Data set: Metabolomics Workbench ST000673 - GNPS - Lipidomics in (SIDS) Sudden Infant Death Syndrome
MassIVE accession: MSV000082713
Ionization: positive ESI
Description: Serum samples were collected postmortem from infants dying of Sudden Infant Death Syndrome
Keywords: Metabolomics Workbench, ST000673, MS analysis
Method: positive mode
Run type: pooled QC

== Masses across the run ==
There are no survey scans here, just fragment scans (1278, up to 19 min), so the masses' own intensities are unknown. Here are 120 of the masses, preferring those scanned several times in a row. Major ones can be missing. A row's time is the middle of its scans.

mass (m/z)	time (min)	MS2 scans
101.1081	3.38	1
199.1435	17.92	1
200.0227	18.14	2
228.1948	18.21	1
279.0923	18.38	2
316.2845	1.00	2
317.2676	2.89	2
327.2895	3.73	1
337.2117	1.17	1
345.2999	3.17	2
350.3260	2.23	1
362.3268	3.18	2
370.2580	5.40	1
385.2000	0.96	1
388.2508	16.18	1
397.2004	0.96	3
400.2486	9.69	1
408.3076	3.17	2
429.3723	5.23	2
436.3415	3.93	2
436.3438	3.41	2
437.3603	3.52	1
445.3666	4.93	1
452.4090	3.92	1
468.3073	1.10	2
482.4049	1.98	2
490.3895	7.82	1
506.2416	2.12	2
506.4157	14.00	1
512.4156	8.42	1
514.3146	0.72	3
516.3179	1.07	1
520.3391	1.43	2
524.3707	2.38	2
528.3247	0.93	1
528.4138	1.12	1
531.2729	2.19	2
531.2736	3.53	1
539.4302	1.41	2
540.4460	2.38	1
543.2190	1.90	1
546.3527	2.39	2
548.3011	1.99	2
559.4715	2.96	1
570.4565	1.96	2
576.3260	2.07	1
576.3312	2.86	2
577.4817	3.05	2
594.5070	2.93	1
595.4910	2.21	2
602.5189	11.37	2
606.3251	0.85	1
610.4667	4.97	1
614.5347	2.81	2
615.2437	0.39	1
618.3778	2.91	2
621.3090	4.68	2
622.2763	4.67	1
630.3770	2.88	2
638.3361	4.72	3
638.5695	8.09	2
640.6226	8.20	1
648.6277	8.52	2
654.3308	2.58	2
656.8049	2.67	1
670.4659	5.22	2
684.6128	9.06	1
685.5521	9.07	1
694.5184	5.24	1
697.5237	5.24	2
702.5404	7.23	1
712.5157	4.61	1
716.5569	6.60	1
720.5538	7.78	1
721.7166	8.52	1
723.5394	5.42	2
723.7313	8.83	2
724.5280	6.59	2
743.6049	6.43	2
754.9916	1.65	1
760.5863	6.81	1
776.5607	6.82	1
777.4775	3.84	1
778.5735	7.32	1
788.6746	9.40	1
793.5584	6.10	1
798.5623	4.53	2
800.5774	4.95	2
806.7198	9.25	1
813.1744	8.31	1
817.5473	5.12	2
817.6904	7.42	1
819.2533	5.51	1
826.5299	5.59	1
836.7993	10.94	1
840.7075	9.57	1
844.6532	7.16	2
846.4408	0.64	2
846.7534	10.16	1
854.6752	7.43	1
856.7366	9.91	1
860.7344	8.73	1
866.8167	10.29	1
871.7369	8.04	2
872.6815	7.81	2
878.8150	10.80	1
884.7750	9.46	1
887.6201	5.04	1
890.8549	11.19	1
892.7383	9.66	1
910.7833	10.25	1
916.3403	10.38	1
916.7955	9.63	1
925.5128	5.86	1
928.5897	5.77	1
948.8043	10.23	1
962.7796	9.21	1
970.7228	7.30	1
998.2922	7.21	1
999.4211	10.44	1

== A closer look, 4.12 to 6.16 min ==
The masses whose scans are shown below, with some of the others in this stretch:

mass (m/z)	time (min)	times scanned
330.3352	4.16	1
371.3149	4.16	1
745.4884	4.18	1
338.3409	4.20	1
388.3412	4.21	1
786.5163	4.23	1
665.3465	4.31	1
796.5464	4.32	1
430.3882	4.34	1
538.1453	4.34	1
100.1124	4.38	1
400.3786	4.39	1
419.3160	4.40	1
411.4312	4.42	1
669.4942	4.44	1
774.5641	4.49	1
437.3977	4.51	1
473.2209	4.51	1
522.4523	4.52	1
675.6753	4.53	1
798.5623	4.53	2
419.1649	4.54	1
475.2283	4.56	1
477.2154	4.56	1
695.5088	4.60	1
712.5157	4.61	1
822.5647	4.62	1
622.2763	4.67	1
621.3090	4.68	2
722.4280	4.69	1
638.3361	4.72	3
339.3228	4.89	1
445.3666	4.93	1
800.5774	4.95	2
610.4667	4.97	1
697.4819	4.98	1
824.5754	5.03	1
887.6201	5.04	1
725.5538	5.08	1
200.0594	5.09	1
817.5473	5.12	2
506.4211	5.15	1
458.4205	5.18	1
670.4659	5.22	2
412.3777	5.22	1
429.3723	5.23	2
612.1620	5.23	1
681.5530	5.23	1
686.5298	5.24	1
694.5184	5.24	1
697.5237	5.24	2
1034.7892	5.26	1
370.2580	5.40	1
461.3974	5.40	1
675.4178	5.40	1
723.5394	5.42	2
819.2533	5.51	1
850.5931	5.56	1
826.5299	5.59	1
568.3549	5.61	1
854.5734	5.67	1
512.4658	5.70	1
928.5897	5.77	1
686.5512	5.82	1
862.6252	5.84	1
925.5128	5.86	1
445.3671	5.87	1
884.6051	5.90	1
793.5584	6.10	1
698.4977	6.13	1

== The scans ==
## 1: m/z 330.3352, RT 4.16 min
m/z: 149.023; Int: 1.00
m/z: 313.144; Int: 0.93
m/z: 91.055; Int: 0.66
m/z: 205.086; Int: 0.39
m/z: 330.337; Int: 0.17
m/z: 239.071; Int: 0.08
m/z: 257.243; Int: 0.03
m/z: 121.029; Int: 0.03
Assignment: Ion formula probably C20H44NO2+. Some main peaks are unassigned, so the spectrum may be mixed.

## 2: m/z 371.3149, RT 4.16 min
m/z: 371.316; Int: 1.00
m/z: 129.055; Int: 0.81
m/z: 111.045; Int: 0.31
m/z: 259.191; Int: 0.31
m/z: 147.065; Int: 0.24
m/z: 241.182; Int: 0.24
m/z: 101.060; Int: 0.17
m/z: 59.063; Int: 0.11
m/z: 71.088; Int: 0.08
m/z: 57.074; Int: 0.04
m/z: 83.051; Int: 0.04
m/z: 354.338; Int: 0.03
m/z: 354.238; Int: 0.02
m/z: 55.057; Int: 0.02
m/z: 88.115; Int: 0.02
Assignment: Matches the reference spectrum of Di(2-ethylhexyl) adipate. Formula C22H42O4, ion [M+H]+, structure C(CCC(=O)OCC(CC)CCCC)CC(=O)OCC(CC)CCCC. Belongs to Fatty Acyls.
Annotated peaks:
101.060 C5H9O2+
111.045 C6H7O2+
129.055 C6H9O3+
147.065 C6H11O4+
259.191 C14H27O4+ (piece *OC(=O)CCCCC(=O)OCC(CC)CCCC)
371.316 precursor

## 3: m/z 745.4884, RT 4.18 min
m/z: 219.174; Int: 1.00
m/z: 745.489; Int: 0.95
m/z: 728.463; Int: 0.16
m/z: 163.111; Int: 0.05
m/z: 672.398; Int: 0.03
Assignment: [M+NH4]+ of C44H61N3O6; best candidate, uncertain: CC(C)(C)c1cc(Cn2c(=O)n(Cc3cc(C(C)(C)C)c(O)c(C(C)(C)C)c3)c(=O)n(Cc3cc(C(C)(C)C)c(O)c(C(C)(C)C)c3)c2=O)ccc1O. (p = 0.67). Likely class: Benzene and substituted derivatives.
Annotated peaks:
163.111 C11H15O+
219.174 C15H23O+
728.463 C44H62N3O6+
745.489 precursor
Ranked candidates for C44H61N3O6 [M+NH4]+:
CC(C)(C)c1cc(Cn2c(=O)n(Cc3cc(C(C)(C)C)c(O)c(C(C)(C)C)c3)c(=O)n(Cc3cc(C(C)(C)C)c(O)c(C(C)(C)C)c3)c2=O)ccc1O, p=67%
other, p=33%

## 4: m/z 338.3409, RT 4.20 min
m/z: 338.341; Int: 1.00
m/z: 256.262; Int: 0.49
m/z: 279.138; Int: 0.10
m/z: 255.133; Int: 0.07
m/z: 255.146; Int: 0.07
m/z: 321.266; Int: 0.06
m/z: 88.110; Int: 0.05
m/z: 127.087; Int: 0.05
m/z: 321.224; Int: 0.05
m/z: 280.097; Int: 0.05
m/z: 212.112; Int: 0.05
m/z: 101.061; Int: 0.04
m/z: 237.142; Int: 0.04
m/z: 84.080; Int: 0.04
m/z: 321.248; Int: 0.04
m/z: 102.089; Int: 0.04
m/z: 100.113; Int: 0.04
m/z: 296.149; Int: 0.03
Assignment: Ion formula probably C22H44NO+. (p = 0.78).
Annotated peaks:
84.080 C5H10N+
256.262 C16H34NO+
338.341 precursor
Ranked candidates for C22H43NO [M+H]+:
N-cyclohexylhexadecanamide, CCCCCCCCCCCCCCCC(=O)NC1CCCCC1, p=16%
other, p=84%

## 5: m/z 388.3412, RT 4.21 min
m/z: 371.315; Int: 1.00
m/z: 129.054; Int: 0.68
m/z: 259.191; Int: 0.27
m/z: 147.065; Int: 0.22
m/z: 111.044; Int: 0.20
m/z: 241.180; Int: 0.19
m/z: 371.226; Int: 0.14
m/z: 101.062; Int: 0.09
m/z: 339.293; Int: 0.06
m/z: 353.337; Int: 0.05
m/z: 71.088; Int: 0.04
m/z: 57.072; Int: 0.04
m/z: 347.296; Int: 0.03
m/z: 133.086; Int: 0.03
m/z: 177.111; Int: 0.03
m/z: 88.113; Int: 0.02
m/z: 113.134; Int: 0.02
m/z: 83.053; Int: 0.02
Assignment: Elutes with scan 2, and together they fit one molecule, C22H42O4, as [M+H]+ there and [M+NH4]+ here. Likely Di(2-ethylhexyl) adipate, CCCCC(CC)COC(=O)CCCCC(=O)OCC(CC)CCCC (C22H42O4, [M+NH4]+). (p = 0.84).
Annotated peaks:
111.044 C6H7O2+
129.054 C6H9O3+
147.065 C6H11O4+
259.191 C14H27O4+ (piece *OC(=O)CCCCC(=O)OCC(CC)CCCC)
371.315 C22H43O4+
Ranked candidates for C22H42O4 [M+NH4]+:
Di(2-ethylhexyl) adipate, CCCCC(CC)COC(=O)CCCCC(=O)OCC(CC)CCCC, p=84%
Dioctyl adipate, CCCCCCCCOC(=O)CCCCC(=O)OCCCCCCCC, p=7%
other, p=9%

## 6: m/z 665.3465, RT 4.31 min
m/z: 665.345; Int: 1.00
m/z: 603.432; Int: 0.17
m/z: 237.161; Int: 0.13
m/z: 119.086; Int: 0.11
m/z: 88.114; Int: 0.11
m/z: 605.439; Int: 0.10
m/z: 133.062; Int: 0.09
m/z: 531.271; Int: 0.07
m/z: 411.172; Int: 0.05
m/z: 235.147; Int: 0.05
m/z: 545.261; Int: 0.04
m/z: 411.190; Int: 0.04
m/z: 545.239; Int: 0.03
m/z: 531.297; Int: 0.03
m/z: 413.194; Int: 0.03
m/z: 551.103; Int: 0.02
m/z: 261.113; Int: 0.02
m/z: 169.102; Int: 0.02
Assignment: Low-mass fragments fit 169.102 C13H13+, 119.086 C9H11+. No confident formula. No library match.

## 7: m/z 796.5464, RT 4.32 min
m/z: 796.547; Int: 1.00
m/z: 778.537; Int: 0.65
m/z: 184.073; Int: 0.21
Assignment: Ion C44H79NO9P+, likely [M+H]+ of C44H78NO9P; structure open. This scan alone may not settle the call. (p = 0.70).
Annotated peaks:
184.073 C5H15NO4P+
778.537 C44H77NO8P+
796.547 precursor

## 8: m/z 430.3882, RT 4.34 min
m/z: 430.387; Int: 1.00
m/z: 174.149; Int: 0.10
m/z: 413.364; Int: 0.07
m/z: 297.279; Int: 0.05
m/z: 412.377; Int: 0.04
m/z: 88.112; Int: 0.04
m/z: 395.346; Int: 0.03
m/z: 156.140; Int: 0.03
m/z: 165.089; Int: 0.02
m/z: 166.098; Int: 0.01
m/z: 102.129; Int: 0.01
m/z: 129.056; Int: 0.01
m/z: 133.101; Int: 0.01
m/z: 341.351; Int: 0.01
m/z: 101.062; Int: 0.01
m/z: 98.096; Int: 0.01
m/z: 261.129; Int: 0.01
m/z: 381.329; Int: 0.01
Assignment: Ion formula C25H52NO4+; adduct and structure open. This scan alone may not settle the call. (p = 0.92).
Annotated peaks:
88.112 C5H14N+
98.096 C6H12N+
102.129 C6H16N+
133.101 C10H13+
166.098 C10H14O2+•
174.149 C9H20NO2+
297.279 C19H37O2+
412.377 C25H50NO3+
413.364 C25H49O4+
430.387 precursor

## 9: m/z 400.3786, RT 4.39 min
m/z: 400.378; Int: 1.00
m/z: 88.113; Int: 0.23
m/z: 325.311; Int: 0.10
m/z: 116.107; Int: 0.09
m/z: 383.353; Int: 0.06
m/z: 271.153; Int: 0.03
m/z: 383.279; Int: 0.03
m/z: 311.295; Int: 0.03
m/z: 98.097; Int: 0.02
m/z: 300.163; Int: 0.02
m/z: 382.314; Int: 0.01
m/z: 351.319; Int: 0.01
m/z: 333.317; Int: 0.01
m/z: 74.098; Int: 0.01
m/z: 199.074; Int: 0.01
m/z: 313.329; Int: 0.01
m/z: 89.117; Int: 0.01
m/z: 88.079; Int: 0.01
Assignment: Ion formula C24H50NO3+; adduct and structure open. This scan alone may not settle the call.

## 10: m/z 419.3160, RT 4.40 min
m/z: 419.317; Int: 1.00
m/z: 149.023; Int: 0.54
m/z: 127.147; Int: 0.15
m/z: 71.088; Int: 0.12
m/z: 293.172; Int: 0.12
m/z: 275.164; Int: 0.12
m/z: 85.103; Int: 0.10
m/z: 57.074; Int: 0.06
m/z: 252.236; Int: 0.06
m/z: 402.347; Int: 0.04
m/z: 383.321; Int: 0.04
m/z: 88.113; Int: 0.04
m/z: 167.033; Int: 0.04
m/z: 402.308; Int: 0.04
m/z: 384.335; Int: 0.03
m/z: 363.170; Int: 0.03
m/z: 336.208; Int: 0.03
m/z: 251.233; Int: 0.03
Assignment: Ion C26H43O4+, likely [M+H]+ of C26H42O4; structure open. (p = 0.71). Likely class: Benzene and substituted derivatives. This scan alone may not settle the call.
Annotated peaks:
127.147 C9H19+
149.023 C8H5O3+
167.033 C8H7O4+
275.164 C17H23O3+
419.317 precursor
Ranked candidates for C26H42O4 [M+H]+:
Diisononyl phthalate, CC(C)CCCCCCOC(=O)c1ccccc1C(=O)OCCCCCCC(C)C, p=14%
Bis(3,5,5-trimethylhexyl) phthalate, CC(CCOC(=O)c1ccccc1C(=O)OCCC(C)CC(C)(C)C)CC(C)(C)C, p=8%
bis(4,5-dimethylheptyl) benzene-1,2-dicarboxylate, CCC(C)C(C)CCCOC(=O)c1ccccc1C(=O)OCCCC(C)C(C)CC, p=4%
other, p=74%

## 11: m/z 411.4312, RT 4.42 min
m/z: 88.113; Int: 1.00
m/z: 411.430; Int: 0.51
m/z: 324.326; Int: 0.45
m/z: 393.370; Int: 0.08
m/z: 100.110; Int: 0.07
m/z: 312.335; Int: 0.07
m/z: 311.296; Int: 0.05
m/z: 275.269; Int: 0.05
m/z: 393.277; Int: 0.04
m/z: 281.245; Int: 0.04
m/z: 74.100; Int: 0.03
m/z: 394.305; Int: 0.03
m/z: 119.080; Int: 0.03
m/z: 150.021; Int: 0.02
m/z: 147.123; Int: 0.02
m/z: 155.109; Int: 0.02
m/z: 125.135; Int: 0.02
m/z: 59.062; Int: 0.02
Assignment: Ion C26H55N2O+, likely [M]+ of C26H55N2O; structure open. (p = 0.71). Likely class: Fatty Acyls.
Annotated peaks:
88.113 C5H14N+
324.326 C21H42NO+
411.430 precursor
Ranked candidates for C26H55N2O [M]+:
dimethyl-[3-(octadecanoylamino)propyl]-propylazanium, CCCCCCCCCCCCCCCCCC(=O)NCCC[N+](C)(C)CCC, p=36%
diethyl-methyl-[3-(octadecanoylamino)propyl]azanium, CCCCCCCCCCCCCCCCCC(=O)NCCC[N+](C)(CC)CC, p=16%
CCCCCCCCCCCCCCCCCC(=O)NC(CC)[N+](C)(C)CCC (in silico), p=4%
other, p=44%

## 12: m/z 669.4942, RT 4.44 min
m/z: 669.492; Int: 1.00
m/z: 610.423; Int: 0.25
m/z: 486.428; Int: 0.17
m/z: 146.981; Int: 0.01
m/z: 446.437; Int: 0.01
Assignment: A weak lead: SM 30:1;O2, C35H71N2O6P, [M+Na]+. (p = 0.54).
Annotated peaks:
146.981 C2H5NaO4P+
610.423 C32H62NNaO6P+
669.492 precursor

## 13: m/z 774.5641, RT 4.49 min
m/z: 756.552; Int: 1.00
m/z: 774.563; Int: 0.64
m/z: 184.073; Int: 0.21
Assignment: Likely the lipid PC 34:2;O (C42H80NO9P, [M+H]+). (p = 0.75).
Annotated peaks:
184.073 C5H15NO4P+
756.552 C42H79NO8P+
774.563 precursor

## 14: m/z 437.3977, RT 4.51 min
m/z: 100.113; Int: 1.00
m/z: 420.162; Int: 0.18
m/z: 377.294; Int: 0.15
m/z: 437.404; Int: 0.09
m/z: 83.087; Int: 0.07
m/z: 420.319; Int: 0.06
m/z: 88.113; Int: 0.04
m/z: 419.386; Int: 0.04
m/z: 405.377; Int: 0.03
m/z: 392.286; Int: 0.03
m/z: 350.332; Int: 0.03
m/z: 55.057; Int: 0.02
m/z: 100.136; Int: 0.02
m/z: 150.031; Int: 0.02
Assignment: Ion formula probably C28H53O3+. Another ion of the same compound would help confirm this. Some main peaks are unassigned, so the spectrum may be mixed.

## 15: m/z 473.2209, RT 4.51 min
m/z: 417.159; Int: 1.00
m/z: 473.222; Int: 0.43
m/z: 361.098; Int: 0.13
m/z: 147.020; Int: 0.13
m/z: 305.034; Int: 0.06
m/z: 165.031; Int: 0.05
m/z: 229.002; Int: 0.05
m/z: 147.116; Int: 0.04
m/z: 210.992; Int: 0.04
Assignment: Mass differences fit C4H8 to 417.159. Candidate ion formulas, none certain: C23H39O6P2+, score 0.38. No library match.

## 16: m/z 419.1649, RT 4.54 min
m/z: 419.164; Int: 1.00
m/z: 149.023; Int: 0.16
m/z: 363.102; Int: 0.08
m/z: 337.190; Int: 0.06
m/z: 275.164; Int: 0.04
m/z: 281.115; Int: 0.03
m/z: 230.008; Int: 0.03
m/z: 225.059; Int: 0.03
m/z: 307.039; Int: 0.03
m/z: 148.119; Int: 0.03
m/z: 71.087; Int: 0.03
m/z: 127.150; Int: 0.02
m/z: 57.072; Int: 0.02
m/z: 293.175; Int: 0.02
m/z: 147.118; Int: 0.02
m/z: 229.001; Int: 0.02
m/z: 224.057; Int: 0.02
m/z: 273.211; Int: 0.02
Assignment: Mass differences fit C4H8 to 363.102. Low-mass fragments fit 147.118 C11H15+. No confident formula. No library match.

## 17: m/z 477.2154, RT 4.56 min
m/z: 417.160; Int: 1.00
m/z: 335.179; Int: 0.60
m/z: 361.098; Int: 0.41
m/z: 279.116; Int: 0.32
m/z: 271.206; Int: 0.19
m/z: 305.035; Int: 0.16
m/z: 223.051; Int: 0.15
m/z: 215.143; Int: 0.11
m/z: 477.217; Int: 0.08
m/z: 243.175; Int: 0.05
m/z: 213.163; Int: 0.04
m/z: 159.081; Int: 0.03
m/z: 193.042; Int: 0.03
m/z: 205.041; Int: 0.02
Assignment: Candidate ion formulas, none certain: C29H34O4P+, score 0.65; C31H29N2O3+, score 0.09. If C29H34O4P+: assigned product ions: 417.160 C26H26O3P+, 361.098 C22H18O3P+, 305.035 C18H10O3P+, 271.206 C19H27O+, 243.175 C17H23O+, 223.051 C11H12O3P+, 215.143 C15H19O+, 213.163 C16H21+. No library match.

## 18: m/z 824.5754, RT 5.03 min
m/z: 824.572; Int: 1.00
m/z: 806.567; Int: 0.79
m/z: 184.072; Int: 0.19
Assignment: Ion formula probably C44H84NNaO9P+. Another ion of the same compound would help confirm this. (p = 0.50).
Annotated peaks:
806.567 C44H82NNaO8P+
824.572 precursor

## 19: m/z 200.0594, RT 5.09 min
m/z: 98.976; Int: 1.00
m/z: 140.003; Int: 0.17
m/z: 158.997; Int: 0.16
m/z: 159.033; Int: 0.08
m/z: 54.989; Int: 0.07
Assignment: Reads as calcium adduct ion (CaC7H14NO3+). (p = 0.58)

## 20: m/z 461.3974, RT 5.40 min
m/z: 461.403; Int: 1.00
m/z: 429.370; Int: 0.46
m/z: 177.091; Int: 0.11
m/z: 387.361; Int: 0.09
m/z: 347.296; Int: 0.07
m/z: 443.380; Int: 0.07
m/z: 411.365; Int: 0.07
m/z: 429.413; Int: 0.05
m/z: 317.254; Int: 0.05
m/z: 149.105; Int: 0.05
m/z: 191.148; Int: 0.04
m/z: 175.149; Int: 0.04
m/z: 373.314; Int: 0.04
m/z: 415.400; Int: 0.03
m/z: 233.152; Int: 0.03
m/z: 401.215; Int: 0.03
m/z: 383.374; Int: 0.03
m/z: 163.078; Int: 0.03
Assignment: Mass differences fit CH4O to 429.370. Candidate ion formulas, none certain: C30H53O3+, score 0.49. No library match.

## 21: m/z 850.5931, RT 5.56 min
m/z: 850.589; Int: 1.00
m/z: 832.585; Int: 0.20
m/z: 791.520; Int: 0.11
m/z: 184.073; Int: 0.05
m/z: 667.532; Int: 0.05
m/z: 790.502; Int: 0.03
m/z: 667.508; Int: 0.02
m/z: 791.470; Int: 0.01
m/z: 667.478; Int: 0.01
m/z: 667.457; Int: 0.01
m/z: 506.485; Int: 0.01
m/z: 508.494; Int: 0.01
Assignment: Mass differences fit H2O to 832.585, C3H9N to 791.520. No confident formula. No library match.

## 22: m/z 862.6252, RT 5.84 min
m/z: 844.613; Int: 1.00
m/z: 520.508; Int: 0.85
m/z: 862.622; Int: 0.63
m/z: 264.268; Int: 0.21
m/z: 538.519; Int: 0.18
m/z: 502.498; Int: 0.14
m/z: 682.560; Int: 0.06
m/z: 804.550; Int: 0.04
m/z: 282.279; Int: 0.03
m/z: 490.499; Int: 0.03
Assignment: A weak lead: Hex2Cer 34:1;O2, C46H87NO13, [M+H]+. (p = 0.67).
Annotated peaks:
264.268 C18H34N+
502.498 C34H64NO+
520.508 C34H66NO2+
538.519 C34H68NO3+
682.560 C40H76NO7+
844.613 C46H86NO12+
862.622 precursor

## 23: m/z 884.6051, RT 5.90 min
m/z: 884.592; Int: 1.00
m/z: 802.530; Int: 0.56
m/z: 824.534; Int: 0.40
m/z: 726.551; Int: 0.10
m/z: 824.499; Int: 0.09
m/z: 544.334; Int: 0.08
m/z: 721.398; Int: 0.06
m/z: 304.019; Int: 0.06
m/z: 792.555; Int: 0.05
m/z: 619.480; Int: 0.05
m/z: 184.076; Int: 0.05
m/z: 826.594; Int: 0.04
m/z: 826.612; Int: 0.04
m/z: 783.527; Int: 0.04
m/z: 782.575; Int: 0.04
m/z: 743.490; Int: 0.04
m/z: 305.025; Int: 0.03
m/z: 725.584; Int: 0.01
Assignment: Appears at about the same time as scan 22, and together they fit one molecule, C46H87NO13, as [M+H]+ there and [M+Na]+ here. So this ion is probably C46H87NNaO13+.

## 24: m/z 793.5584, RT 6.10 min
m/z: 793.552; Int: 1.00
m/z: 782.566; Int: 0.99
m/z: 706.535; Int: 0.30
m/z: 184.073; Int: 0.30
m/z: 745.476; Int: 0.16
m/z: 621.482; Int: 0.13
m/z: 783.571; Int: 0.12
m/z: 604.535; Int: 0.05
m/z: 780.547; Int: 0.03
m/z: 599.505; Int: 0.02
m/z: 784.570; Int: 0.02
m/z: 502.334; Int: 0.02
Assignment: Ion formula probably C45H79NO8P+. The selected precursor is its M+1 isotope peak.

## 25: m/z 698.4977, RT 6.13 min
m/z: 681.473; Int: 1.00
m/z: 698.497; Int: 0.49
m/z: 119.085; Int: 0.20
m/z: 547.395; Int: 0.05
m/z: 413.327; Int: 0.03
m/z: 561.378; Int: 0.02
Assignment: Ion formula probably C42H68NO7+. (p = 0.58).
Annotated peaks:
119.085 C9H11+
681.473 C42H65O7+
698.497 precursor
Ranked candidates for C42H64O7 [M+NH4]+:
CCCCCCCCCCCCCCCCCC(=O)OCC(O)C1OC(c2ccc(C)c(C)c2)OC2COC(c3ccc(C)c(C)c3)OC21, p=14%
other, p=86%

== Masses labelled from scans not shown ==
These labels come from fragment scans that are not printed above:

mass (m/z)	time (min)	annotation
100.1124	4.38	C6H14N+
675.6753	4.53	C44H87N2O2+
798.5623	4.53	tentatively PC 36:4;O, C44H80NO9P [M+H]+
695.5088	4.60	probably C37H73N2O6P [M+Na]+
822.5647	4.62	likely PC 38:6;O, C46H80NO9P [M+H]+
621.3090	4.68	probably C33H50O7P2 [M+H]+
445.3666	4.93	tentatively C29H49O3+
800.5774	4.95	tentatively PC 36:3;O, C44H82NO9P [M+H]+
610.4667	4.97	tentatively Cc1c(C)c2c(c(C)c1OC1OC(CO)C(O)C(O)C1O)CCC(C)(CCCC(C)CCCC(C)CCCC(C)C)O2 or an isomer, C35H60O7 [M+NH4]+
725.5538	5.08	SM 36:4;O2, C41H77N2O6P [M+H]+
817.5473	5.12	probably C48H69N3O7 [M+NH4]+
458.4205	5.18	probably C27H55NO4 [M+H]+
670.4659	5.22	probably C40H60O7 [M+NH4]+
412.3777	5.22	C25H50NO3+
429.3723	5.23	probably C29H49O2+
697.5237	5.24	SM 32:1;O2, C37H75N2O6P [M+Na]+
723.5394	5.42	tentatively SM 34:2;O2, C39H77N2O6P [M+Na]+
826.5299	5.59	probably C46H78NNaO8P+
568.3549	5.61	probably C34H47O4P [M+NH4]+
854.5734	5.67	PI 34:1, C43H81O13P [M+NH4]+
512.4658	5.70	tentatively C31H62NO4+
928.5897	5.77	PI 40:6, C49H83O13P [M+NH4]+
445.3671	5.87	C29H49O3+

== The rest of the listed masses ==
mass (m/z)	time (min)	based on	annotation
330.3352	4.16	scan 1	tentatively C20H44NO2+ (the spectrum may be mixed)
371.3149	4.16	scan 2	putatively Di(2-ethylhexyl) adipate, C22H42O4 [M+H]+, usually a lab contaminant
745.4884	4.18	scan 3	tentatively CC(C)(C)c1cc(Cn2c(=O)n(Cc3cc(C(C)(C)C)c(O)c(C(C)(C)C)c3)c(=O)n(Cc3cc(C(C)(C)C)c(O)c(C(C)(C)C)c3)c2=O)ccc1O, C44H61N3O6 [M+NH4]+, usually a lab contaminant
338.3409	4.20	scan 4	tentatively C22H44NO+
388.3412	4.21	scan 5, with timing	probably [M+NH4]+ of the molecule that gives 371.3149 (putatively Di(2-ethylhexyl) adipate), usually a lab contaminant
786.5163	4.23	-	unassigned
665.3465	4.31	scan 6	unassigned
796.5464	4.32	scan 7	probably C44H78NO9P [M+H]+
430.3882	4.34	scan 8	probably C25H52NO4+
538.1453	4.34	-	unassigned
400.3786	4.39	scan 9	probably C24H50NO3+
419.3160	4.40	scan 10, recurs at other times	probably C26H42O4 [M+H]+ (perhaps background, or a peak's tail)
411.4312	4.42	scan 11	probably C26H55N2O [M]+
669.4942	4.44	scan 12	tentatively SM 30:1;O2, C35H71N2O6P [M+Na]+
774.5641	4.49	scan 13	likely PC 34:2;O, C42H80NO9P [M+H]+
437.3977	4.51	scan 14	tentatively C28H53O3+ (the spectrum may be mixed)
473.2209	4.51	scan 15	unassigned
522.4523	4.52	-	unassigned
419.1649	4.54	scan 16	unassigned
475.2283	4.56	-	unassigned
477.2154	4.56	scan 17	unassigned
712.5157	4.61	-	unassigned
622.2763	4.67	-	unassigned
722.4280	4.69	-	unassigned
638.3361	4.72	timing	probably [M+NH4]+ of the molecule that gives 621.3090 (C33H50O7P2)
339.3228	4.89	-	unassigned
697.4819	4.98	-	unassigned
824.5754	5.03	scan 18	tentatively C44H84NNaO9P+
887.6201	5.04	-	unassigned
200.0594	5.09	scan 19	probably a calcium adduct ion
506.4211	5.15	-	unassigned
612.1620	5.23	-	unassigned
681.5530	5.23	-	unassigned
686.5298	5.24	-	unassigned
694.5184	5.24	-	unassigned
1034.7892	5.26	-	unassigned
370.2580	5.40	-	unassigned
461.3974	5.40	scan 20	unassigned
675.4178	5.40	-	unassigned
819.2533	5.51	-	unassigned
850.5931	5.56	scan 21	unassigned
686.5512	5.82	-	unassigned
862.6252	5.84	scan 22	tentatively Hex2Cer 34:1;O2, C46H87NO13 [M+H]+
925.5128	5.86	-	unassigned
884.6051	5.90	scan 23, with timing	probably [M+Na]+ of the molecule that gives 862.6252 (tentatively Hex2Cer 34:1;O2)
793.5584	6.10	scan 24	perhaps an isotope peak of C45H79NO8P+
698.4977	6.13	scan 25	tentatively C42H68NO7+

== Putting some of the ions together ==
- At 4.16 min, 2 masses probably come from one molecule, putatively Di(2-ethylhexyl) adipate (C22H42O4), usually a lab contaminant: 371.3149 [M+H]+ and 388.3412 [M+NH4]+.
- At 4.68 min, 2 masses probably come from one molecule, C33H50O7P2: 621.3090 [M+H]+ and 638.3361 [M+NH4]+.
- At 5.84 min, 2 masses probably come from one molecule, tentatively Hex2Cer 34:1;O2 (C46H87NO13): 862.6252 [M+H]+ and 884.6051 [M+Na]+.